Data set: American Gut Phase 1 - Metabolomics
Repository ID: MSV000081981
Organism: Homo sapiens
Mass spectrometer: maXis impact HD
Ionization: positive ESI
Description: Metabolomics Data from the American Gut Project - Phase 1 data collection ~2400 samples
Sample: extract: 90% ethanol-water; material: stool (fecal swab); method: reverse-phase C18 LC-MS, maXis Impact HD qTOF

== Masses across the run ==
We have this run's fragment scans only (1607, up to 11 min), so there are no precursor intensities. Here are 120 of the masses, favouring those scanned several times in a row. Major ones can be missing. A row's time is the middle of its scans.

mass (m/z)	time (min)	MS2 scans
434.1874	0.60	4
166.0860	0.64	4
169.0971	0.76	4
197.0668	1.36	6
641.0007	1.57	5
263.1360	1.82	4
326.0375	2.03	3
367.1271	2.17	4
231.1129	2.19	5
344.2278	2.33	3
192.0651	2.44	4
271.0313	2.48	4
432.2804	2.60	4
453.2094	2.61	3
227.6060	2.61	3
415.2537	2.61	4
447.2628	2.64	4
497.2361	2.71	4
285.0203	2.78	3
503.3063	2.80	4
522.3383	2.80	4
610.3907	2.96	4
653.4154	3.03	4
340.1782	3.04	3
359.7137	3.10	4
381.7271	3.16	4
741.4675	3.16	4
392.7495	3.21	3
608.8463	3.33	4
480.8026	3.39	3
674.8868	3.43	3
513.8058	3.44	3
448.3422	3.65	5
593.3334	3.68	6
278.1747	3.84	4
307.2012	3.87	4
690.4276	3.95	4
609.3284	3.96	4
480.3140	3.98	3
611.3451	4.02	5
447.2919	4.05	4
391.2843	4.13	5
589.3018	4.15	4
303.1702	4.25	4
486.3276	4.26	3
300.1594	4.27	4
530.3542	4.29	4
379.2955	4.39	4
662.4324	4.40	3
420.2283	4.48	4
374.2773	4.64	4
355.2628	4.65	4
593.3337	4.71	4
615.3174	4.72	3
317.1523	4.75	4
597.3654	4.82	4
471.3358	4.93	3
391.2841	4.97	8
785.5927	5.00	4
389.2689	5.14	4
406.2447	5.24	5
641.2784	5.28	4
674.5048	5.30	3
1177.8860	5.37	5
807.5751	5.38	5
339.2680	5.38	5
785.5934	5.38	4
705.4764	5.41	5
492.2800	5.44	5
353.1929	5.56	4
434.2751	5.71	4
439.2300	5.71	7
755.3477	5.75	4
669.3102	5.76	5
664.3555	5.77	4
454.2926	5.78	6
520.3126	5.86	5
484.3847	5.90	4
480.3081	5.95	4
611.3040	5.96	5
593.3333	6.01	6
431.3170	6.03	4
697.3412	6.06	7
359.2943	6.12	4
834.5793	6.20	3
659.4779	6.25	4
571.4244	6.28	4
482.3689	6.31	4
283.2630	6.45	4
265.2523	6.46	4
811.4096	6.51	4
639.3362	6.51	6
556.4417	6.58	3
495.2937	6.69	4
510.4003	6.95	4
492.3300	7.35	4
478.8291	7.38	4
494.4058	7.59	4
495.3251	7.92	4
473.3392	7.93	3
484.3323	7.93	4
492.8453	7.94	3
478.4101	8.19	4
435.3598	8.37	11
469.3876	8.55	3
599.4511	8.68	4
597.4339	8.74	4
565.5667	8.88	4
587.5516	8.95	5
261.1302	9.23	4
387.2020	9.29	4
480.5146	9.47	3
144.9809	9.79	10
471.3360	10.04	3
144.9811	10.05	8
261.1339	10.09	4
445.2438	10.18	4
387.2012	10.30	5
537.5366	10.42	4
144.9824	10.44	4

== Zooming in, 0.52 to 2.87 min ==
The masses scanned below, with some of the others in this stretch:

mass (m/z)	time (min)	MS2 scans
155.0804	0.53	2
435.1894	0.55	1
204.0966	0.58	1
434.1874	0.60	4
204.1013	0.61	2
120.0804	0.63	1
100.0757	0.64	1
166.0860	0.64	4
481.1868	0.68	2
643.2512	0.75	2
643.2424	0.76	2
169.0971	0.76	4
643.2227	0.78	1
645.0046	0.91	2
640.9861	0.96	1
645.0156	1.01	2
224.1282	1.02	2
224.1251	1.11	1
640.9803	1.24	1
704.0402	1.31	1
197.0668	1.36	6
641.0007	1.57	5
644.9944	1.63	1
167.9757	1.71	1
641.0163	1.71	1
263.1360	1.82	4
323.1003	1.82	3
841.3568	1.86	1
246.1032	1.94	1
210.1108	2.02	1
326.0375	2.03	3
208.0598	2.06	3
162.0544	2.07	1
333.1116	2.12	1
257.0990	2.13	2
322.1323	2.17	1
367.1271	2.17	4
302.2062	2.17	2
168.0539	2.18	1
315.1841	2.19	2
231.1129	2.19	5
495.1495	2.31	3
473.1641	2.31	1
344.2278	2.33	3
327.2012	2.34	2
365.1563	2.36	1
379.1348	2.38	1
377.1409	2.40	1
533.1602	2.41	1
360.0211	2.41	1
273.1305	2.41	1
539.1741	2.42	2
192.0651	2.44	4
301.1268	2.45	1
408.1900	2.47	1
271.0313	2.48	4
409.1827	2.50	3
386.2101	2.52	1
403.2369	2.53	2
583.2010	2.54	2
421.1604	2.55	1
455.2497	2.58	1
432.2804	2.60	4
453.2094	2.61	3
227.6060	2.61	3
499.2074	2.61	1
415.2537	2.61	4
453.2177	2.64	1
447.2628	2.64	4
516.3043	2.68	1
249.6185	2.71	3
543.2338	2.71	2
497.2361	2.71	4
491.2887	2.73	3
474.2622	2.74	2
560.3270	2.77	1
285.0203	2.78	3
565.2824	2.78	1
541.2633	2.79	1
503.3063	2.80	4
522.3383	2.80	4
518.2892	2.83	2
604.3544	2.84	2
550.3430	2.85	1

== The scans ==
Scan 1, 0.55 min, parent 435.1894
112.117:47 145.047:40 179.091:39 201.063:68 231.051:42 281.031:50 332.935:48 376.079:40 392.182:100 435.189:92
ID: Ion formula probably C23H28N2NaO5+. (p = 0.57).
Peak assignments:
145.047 C4H10NaO4+
179.091 C7H15O5+
201.063 C9H10N2NaO2+
231.051 C10H10NNaO4+•
392.182 C22H27NNaO4+ loss of HNCO
435.189 C23H28N2NaO5+ precursor

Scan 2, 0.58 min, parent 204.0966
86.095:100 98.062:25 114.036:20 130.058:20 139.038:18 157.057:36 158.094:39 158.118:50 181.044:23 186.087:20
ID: By mass alone: 86.095 C5H12N+.

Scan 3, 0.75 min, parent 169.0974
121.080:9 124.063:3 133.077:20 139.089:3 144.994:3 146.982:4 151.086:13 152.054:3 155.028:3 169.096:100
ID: Ion formula probably C8H13N2O2+.

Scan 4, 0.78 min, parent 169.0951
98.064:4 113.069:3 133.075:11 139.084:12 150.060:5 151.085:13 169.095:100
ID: Losses from the precursor: H2O to 151.085, CH2O to 139.084.

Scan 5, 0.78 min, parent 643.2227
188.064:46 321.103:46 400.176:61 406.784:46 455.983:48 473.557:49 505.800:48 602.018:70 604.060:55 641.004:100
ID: Ion formula probably C28H36N4NaO12+. Another ion of the same compound would help confirm this.

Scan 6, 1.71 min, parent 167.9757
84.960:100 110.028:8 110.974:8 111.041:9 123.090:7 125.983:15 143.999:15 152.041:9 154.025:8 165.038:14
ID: Likely inorganic or metal-containing ion. (p = 0.80)

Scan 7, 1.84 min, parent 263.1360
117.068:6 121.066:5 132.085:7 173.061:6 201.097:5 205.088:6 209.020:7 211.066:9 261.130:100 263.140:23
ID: Ion formula probably C12H20N2NaO3+. Another ion of the same compound would help confirm this.

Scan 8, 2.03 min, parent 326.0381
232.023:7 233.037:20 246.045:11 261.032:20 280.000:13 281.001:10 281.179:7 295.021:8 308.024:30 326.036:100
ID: Ion formula probably C11H12N5O3S2+.

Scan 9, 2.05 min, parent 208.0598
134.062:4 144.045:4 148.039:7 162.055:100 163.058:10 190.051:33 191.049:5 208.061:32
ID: C10H10NO4+; most likely C10H9NO4 as [M+H]+. No structure assigned. This scan alone may not settle the call. (p = 0.92).
Peak assignments:
148.039 C8H6NO2+ loss of C2H4O2
162.055 C9H8NO2+ loss of CH2O2
208.061 C10H10NO4+ precursor

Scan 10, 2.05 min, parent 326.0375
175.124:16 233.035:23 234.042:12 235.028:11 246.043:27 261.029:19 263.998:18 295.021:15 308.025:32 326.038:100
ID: Likely Urothion, CSc1c(C(O)CO)sc2nc3nc(N)[nH]c(=O)c3nc12 (C11H11N5O3S2, [M+H]+).

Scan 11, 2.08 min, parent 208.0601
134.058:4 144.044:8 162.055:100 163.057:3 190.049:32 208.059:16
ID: C10H10NO4+; most likely C10H9NO4 as [M+H]+. No structure assigned. This scan alone may not settle the call. (p = 0.92).
Peak assignments:
144.044 C9H6NO+ loss of CH2O2 + H2O
162.055 C9H8NO2+ loss of CH2O2
190.049 C10H8NO3+ loss of H2O
208.059 C10H10NO4+ precursor

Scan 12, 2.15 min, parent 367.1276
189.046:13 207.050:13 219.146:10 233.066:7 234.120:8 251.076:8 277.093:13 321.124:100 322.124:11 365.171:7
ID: Ion formula probably C18H18F3N2O3+. This scan alone may not settle the call.

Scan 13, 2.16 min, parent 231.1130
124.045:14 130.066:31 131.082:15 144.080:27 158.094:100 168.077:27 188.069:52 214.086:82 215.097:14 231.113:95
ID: The ion is C13H15N2O2+. This scan alone may not settle the call.

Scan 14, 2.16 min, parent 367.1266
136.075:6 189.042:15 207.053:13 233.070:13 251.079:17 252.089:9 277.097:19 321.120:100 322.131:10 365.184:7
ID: C18H18F3N2O3+; most likely C18H17F3N2O3 as [M+H]+. No structure assigned. This scan alone may not settle the call. (p = 0.80).
Chance of each structure for C18H17F3N2O3 [M+H]+:
0.25 Ridogrel, O=C(O)CCCCON=C(c1cccnc1)c1cccc(C(F)(F)F)c1
0.75 something else
Peak assignments:
136.075 C8H10NO+
189.042 C10H7NO3+•
251.079 C13H10F3N2+ loss of C5H8O3
277.097 C14H14FN2O3+ loss of C4H4F2
321.120 C17H16F3N2O+ loss of CH2O2

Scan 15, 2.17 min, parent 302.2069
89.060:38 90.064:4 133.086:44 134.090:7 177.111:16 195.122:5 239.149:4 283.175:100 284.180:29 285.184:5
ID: Likely magnesium adduct ion: MgC16H31O2Na+. (p = 0.53)

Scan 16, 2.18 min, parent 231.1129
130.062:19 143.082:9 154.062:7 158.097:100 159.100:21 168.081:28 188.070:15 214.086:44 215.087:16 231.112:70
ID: Likely Tetrahydroharman-3-carboxylic acid, CC1NC(C(=O)O)Cc2c1[nH]c1ccccc21 (C13H14N2O2, [M+H]+). (p = 0.77). Class: Harmala alkaloids. This scan alone may not settle the call.
Chance of each structure for C13H14N2O2 [M+H]+:
0.77 Tetrahydroharman-3-carboxylic acid, CC1NC(C(=O)O)Cc2c1[nH]c1ccccc21
0.23 something else
Peak assignments:
158.097 C11H12N+ loss of C2H3NO2
168.081 C12H10N+ loss of CH5NO2
188.070 C11H10NO2+ loss of C2H5N
214.086 C13H12NO2+ loss of NH3
231.112 C13H15N2O2+ precursor

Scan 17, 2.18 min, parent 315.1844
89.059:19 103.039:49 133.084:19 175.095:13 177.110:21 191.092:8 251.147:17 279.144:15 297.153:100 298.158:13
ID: Likely magnesium adduct ion: MgC15H31O3S+. (p = 0.50)

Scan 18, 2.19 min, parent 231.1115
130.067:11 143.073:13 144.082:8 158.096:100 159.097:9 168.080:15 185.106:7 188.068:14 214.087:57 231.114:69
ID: Likely Tetrahydroharman-3-carboxylic acid, CC1NC(C(=O)O)Cc2c1[nH]c1ccccc21 (C13H14N2O2, [M+H]+). (p = 0.72). Class: Harmala alkaloids.
Chance of each structure for C13H14N2O2 [M+H]+:
0.72 Tetrahydroharman-3-carboxylic acid, CC1NC(C(=O)O)Cc2c1[nH]c1ccccc21
0.28 something else
Peak assignments:
143.073 C10H9N+•
158.096 C11H12N+ loss of C2H3NO2
168.080 C12H10N+ loss of CH5NO2
185.106 C12H13N2+ loss of CH2O2
214.087 C13H12NO2+ loss of NH3
231.114 C13H15N2O2+ precursor

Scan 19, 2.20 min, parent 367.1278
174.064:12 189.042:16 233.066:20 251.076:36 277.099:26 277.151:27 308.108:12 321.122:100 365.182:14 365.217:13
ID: Ion formula probably C20H19N2O5+. This scan alone may not settle the call.

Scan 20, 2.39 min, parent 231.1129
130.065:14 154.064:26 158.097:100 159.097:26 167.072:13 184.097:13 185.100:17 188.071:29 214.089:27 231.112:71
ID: Tentatively Tetrahydroharman-3-carboxylic acid, CC1NC(C(=O)O)Cc2c1[nH]c1ccccc21 or a related isomer (C13H14N2O2, [M+H]+). (p = 0.58).
Chance of each structure for C13H14N2O2 [M+H]+:
0.42 Tetrahydroharman-3-carboxylic acid, CC1NC(C(=O)O)Cc2c1[nH]c1ccccc21
0.03 CC1Cc2c([nH]c3ccccc23)C(C(=O)O)N1
0.55 something else
Peak assignments:
130.065 C9H8N+ loss of C4H7NO2
158.097 C11H12N+ loss of C2H3NO2
167.072 C12H9N+•
188.071 C11H10NO2+ loss of C2H5N
231.112 C13H15N2O2+ precursor

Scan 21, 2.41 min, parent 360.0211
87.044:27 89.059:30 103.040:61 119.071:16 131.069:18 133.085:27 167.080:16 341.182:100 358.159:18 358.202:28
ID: By mass alone: 103.040 C4H7O3+, 89.059 C4H9O2+, 87.044 C4H7O2+.

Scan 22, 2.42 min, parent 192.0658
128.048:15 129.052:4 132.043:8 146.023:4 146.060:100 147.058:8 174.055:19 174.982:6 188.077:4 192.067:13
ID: Likely (2-oxo-2,3-dihydro-1H-indol-3-yl)acetic acid, O=C(O)CC1C(O)=Nc2ccccc21 (C10H9NO3, [M+H]+). (p = 0.73). Class: Indoles and derivatives. This scan alone may not settle the call.
Chance of each structure for C10H9NO3 [M+H]+:
0.73 (2-oxo-2,3-dihydro-1H-indol-3-yl)acetic acid, O=C(O)CC1C(O)=Nc2ccccc21
0.03 4-hydroxy-1,2-dihydroquinoline-2-carboxylic acid, O=C(O)C1C=C(O)c2ccccc2N1
0.24 something else
Peak assignments:
146.060 C9H8NO+ loss of CH2O2
174.055 C10H8NO2+ loss of H2O
192.067 C10H10NO3+ precursor

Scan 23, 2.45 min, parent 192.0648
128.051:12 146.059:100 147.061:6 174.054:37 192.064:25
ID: Tentatively (2-oxo-2,3-dihydro-1H-indol-3-yl)acetic acid, O=C(O)CC1C(O)=Nc2ccccc21 (C10H9NO3, [M+H]+). This scan alone may not settle the call. (p = 0.56).
Chance of each structure for C10H9NO3 [M+H]+:
0.56 (2-oxo-2,3-dihydro-1H-indol-3-yl)acetic acid, O=C(O)CC1C(O)=Nc2ccccc21
0.04 5-hydroxyindole-3-acetic acid, O=C(O)Cc1c[nH]c2ccc(O)cc12
0.40 something else
Peak assignments:
146.059 C9H8NO+ loss of CH2O2
174.054 C10H8NO2+ loss of H2O
192.064 C10H10NO3+ precursor

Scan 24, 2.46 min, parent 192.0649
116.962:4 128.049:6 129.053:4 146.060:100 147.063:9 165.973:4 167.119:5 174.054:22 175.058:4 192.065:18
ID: Tentatively (2-oxo-2,3-dihydro-1H-indol-3-yl)acetic acid, O=C(O)CC1C(O)=Nc2ccccc21 (C10H9NO3, [M+H]+). This scan alone may not settle the call. (p = 0.57).
Chance of each structure for C10H9NO3 [M+H]+:
0.57 (2-oxo-2,3-dihydro-1H-indol-3-yl)acetic acid, O=C(O)CC1C(O)=Nc2ccccc21
0.04 5-hydroxyindole-3-acetic acid, O=C(O)Cc1c[nH]c2ccc(O)cc12
0.39 something else
Peak assignments:
128.049 C9H6N+ loss of CH2O2 + H2O
146.060 C9H8NO+ loss of CH2O2
174.054 C10H8NO2+ loss of H2O
192.065 C10H10NO3+ precursor

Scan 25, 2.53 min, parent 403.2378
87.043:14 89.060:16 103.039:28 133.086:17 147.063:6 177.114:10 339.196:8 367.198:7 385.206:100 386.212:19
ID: Likely magnesium adduct ion: MgC14H36N4O6Na+. (p = 0.73)

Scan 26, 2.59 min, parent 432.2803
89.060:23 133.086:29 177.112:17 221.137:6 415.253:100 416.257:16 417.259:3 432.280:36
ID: Likely Nonaethylene glycol, OCCOCCOCCOCCOCCOCCOCCOCCOCCO (C18H38O10, [M+NH4]+). (p = 0.87). Class: Organooxygen compounds.
Chance of each structure for C18H38O10 [M+NH4]+:
0.87 Nonaethylene glycol, OCCOCCOCCOCCOCCOCCOCCOCCOCCO
0.13 something else
Peak assignments:
89.060 C4H9O2+ from *CCOCCO
133.086 C6H13O3+ from *CCOCCOCCO
177.112 C8H17O4+ from *CCOCCOCCOCCO
221.137 C10H21O5+ from *CCOCCOCCOCCOCCO
415.253 C18H39O10+ loss of NH3
432.280 C18H42NO10+ precursor

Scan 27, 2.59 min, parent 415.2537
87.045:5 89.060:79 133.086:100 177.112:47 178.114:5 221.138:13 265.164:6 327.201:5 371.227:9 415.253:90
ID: Comes out with scan 26, and together they fit one molecule, C18H38O10, as [M+NH4]+ there and [M+H]+ here. Neutral formula C18H38O10 ([M+H]+); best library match Nonaethylene glycol, SMILES OCCOCCOCCOCCOCCOCCOCCOCCOCCO. Compound class: Organic oxygen compounds / Organooxygen compounds.
Peak assignments:
87.045 C4H7O2+
89.060 C4H9O2+ from *CCOCCO
133.086 C6H13O3+ from *CCOCCOCCO
177.112 C8H17O4+ from *CCOCCOCCOCCO
221.138 C10H21O5+ from *CCOCCOCCOCCOCCO
265.164 C12H25O6+ from *CCOCCOCCOCCOCCOCCO
327.201 C14H31O8+ from *OCCOCCOCCOCCOCCOCCOCCO
371.227 C16H35O9+ loss of C2H4O
415.253 C18H39O10+ precursor

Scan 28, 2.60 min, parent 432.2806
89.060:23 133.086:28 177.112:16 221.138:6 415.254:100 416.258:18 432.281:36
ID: Likely Nonaethylene glycol, OCCOCCOCCOCCOCCOCCOCCOCCOCCO (C18H38O10, [M+NH4]+). (p = 0.87). Class: Organooxygen compounds.
Chance of each structure for C18H38O10 [M+NH4]+:
0.87 Nonaethylene glycol, OCCOCCOCCOCCOCCOCCOCCOCCOCCO
0.13 something else
Peak assignments:
89.060 C4H9O2+ from *CCOCCO
133.086 C6H13O3+ from *CCOCCOCCO
177.112 C8H17O4+ from *CCOCCOCCOCCO
221.138 C10H21O5+ from *CCOCCOCCOCCOCCO
415.254 C18H39O10+ loss of NH3
432.281 C18H42NO10+ precursor

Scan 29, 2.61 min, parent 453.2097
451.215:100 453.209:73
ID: Comes out with scan 26, and together they fit one molecule, C18H38O10, as [M+NH4]+ there and [M+K]+ here. So this ion is probably C18H38KO10+.

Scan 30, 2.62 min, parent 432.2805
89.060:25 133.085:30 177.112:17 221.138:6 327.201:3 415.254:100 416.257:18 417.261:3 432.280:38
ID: Likely Nonaethylene glycol, OCCOCCOCCOCCOCCOCCOCCOCCOCCO (C18H38O10, [M+NH4]+). (p = 0.87).
Chance of each structure for C18H38O10 [M+NH4]+:
0.87 Nonaethylene glycol, OCCOCCOCCOCCOCCOCCOCCOCCOCCO
0.13 something else
Peak assignments:
89.060 C4H9O2+ from *CCOCCO
133.085 C6H13O3+ from *CCOCCOCCO
177.112 C8H17O4+ from *CCOCCOCCOCCO
221.138 C10H21O5+ from *CCOCCOCCOCCOCCO
415.254 C18H39O10+ loss of NH3
432.280 C18H42NO10+ precursor

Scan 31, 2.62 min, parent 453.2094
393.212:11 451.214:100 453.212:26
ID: Elutes with scan 26, and together they fit one molecule, C18H38O10, as [M+NH4]+ there and [M+K]+ here. The ion is then C18H38KO10+.

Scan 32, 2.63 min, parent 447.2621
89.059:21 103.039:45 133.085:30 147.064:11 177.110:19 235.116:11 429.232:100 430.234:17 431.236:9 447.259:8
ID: By mass alone: 103.039 C4H7O3+, 89.059 C4H9O2+.

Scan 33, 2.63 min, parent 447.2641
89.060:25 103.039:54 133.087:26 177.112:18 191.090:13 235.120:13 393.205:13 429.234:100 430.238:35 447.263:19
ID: By mass alone: 133.087 C6H13O3+, 103.039 C4H7O3+, 89.060 C4H9O2+.

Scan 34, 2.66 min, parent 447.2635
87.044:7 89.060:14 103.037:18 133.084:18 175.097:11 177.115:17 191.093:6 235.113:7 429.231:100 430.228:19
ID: By mass alone: 89.060 C4H9O2+, 87.044 C4H7O2+.

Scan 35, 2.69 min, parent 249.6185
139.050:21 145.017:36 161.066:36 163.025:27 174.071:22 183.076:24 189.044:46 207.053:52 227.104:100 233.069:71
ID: No annotation.

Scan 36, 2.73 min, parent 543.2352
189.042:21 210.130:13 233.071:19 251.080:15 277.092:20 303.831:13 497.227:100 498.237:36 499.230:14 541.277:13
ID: Losses from the precursor: CH2O2 to 497.227.

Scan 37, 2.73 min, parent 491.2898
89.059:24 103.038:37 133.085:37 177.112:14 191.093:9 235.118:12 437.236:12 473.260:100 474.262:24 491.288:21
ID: Ion formula probably C28H44O5P+. This spectrum alone may not be enough to confirm it.

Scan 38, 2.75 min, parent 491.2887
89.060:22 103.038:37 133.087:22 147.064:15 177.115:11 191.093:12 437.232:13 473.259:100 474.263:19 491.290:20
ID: Ion formula probably C28H44O5P+. This spectrum alone may not be enough to confirm it.

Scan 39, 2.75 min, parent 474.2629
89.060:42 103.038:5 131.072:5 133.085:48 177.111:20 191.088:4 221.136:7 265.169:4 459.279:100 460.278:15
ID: By mass alone: 103.038 C4H7O3+, 89.060 C4H9O2+.

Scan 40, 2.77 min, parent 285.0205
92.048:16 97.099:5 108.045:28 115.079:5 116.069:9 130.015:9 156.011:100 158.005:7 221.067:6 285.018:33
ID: Likely Sulfachloropyridazine, Nc1ccc(S(=O)(=O)Nc2ccc(Cl)nn2)cc1 (C10H9ClN4O2S, [M+H]+). (p = 0.85). Class: Benzene and substituted derivatives.
Chance of each structure for C10H9ClN4O2S [M+H]+:
0.85 Sulfachloropyridazine, Nc1ccc(S(=O)(=O)Nc2ccc(Cl)nn2)cc1
0.04 Sulfaclozine, Nc1ccc(S(=O)(=O)Nc2cncc(Cl)n2)cc1
0.11 something else
Peak assignments:
156.011 C6H6NO2S+ from *S(=O)(=O)c1ccc(N)cc1
285.018 C10H10ClN4O2S+ precursor

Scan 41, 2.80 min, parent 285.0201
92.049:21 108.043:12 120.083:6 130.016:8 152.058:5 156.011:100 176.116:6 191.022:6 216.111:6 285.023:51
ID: Ranked ion formulas (unconfirmed): C10H10ClN4O2S+, score 0.15. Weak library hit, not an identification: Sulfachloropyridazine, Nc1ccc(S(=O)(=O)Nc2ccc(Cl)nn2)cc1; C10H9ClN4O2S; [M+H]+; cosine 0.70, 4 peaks.

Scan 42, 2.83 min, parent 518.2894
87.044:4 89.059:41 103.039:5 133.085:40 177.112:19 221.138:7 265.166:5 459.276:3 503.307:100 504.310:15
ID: By mass alone: 103.039 C4H7O3+, 89.059 C4H9O2+.

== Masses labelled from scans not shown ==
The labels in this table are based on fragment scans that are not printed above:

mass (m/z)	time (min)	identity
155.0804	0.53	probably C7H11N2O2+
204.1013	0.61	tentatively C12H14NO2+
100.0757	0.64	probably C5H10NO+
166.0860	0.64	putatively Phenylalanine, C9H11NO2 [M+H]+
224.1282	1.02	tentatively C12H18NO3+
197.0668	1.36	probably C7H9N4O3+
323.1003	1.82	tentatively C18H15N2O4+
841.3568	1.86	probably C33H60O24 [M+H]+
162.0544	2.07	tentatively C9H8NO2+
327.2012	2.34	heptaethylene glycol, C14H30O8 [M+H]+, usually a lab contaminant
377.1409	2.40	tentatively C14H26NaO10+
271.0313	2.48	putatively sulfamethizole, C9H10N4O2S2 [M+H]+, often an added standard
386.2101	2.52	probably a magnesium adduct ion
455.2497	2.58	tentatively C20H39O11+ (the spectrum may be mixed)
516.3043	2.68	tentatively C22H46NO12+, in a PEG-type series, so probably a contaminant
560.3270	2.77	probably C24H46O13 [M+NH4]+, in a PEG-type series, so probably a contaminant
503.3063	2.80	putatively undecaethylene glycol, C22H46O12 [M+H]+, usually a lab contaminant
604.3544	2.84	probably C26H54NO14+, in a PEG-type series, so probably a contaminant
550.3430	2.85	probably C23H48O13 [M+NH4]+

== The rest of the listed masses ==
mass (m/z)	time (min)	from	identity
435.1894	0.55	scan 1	tentatively C23H28N2NaO5+
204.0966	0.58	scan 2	no label
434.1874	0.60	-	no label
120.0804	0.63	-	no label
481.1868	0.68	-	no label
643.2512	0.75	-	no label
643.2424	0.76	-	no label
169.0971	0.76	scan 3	tentatively C8H13N2O2+
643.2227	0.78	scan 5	tentatively C28H36N4NaO12+
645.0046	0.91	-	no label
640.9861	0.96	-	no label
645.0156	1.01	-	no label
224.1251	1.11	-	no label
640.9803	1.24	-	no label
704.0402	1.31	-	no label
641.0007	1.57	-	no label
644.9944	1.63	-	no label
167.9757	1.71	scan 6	probably an inorganic or metal-containing ion
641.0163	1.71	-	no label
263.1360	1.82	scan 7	tentatively C12H20N2NaO3+
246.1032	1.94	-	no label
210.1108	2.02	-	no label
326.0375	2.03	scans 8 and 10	likely Urothion, C11H11N5O3S2 [M+H]+
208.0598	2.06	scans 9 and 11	probably C10H9NO4 [M+H]+
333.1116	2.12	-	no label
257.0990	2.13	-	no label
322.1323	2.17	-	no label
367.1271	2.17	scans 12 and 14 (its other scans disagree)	probably C18H17F3N2O3 [M+H]+
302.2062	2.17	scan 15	probably a magnesium adduct ion
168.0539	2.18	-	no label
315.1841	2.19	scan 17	probably a magnesium adduct ion
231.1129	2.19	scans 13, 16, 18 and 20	likely Tetrahydroharman-3-carboxylic acid, C13H14N2O2 [M+H]+
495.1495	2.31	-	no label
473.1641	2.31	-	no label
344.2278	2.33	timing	probably [M+NH4]+ of the molecule that gives 327.2012 (heptaethylene glycol), usually a lab contaminant
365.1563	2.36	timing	probably [M+K]+ of the molecule that gives 327.2012 (heptaethylene glycol), usually a lab contaminant
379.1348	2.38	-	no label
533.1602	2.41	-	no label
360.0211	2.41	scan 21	no label
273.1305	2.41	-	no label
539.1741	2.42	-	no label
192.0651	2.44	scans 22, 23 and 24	likely (2-oxo-2,3-dihydro-1H-indol-3-yl)acetic acid, C10H9NO3 [M+H]+
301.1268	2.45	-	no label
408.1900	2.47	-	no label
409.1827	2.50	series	probably an ethoxylated polymer, in a series with steps of C2H4O
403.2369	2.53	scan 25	probably a magnesium adduct ion
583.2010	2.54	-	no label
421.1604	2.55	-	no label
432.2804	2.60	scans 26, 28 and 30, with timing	probably [M+NH4]+ of the molecule that gives 415.2537 (putatively Nonaethylene glycol), usually a lab contaminant
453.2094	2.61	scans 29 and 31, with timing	probably [M+K]+ of the molecule that gives 415.2537 (putatively Nonaethylene glycol), usually a lab contaminant
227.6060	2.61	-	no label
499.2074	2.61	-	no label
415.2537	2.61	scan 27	putatively Nonaethylene glycol, C18H38O10 [M+H]+, usually a lab contaminant
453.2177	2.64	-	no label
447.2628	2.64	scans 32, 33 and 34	no label
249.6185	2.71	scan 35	no label
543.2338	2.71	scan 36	no label
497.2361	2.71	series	probably an ethoxylated polymer, in a series with steps of C2H4O
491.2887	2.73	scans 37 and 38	tentatively C28H44O5P+
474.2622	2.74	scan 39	no label
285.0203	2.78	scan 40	likely Sulfachloropyridazine, C10H9ClN4O2S [M+H]+, often an added standard
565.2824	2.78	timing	probably [M+Na]+ of the molecule that gives 560.3270 (C24H46O13), in a PEG-type series, so probably a contaminant
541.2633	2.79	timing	probably [M+K]+ of the molecule that gives 503.3063 (putatively undecaethylene glycol), usually a lab contaminant
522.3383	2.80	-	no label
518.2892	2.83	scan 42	no label

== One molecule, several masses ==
- At 2.34 min, 3 masses probably come from one molecule, heptaethylene glycol (C14H30O8), usually a lab contaminant: 327.2012 [M+H]+, 344.2278 [M+NH4]+ and 365.1563 [M+K]+.
- At 2.61 min, 3 masses probably come from one molecule, putatively Nonaethylene glycol (C18H38O10), usually a lab contaminant: 415.2537 [M+H]+, 432.2804 [M+NH4]+ and 453.2094 [M+K]+.
- At 2.77 min, 2 masses probably come from one molecule, C24H46O13, in a PEG-type series, so probably a contaminant: 560.3270 [M+NH4]+ and 565.2824 [M+Na]+.
- At 2.80 min, 2 masses probably come from one molecule, putatively undecaethylene glycol (C22H46O12), usually a lab contaminant: 503.3063 [M+H]+ and 541.2633 [M+K]+.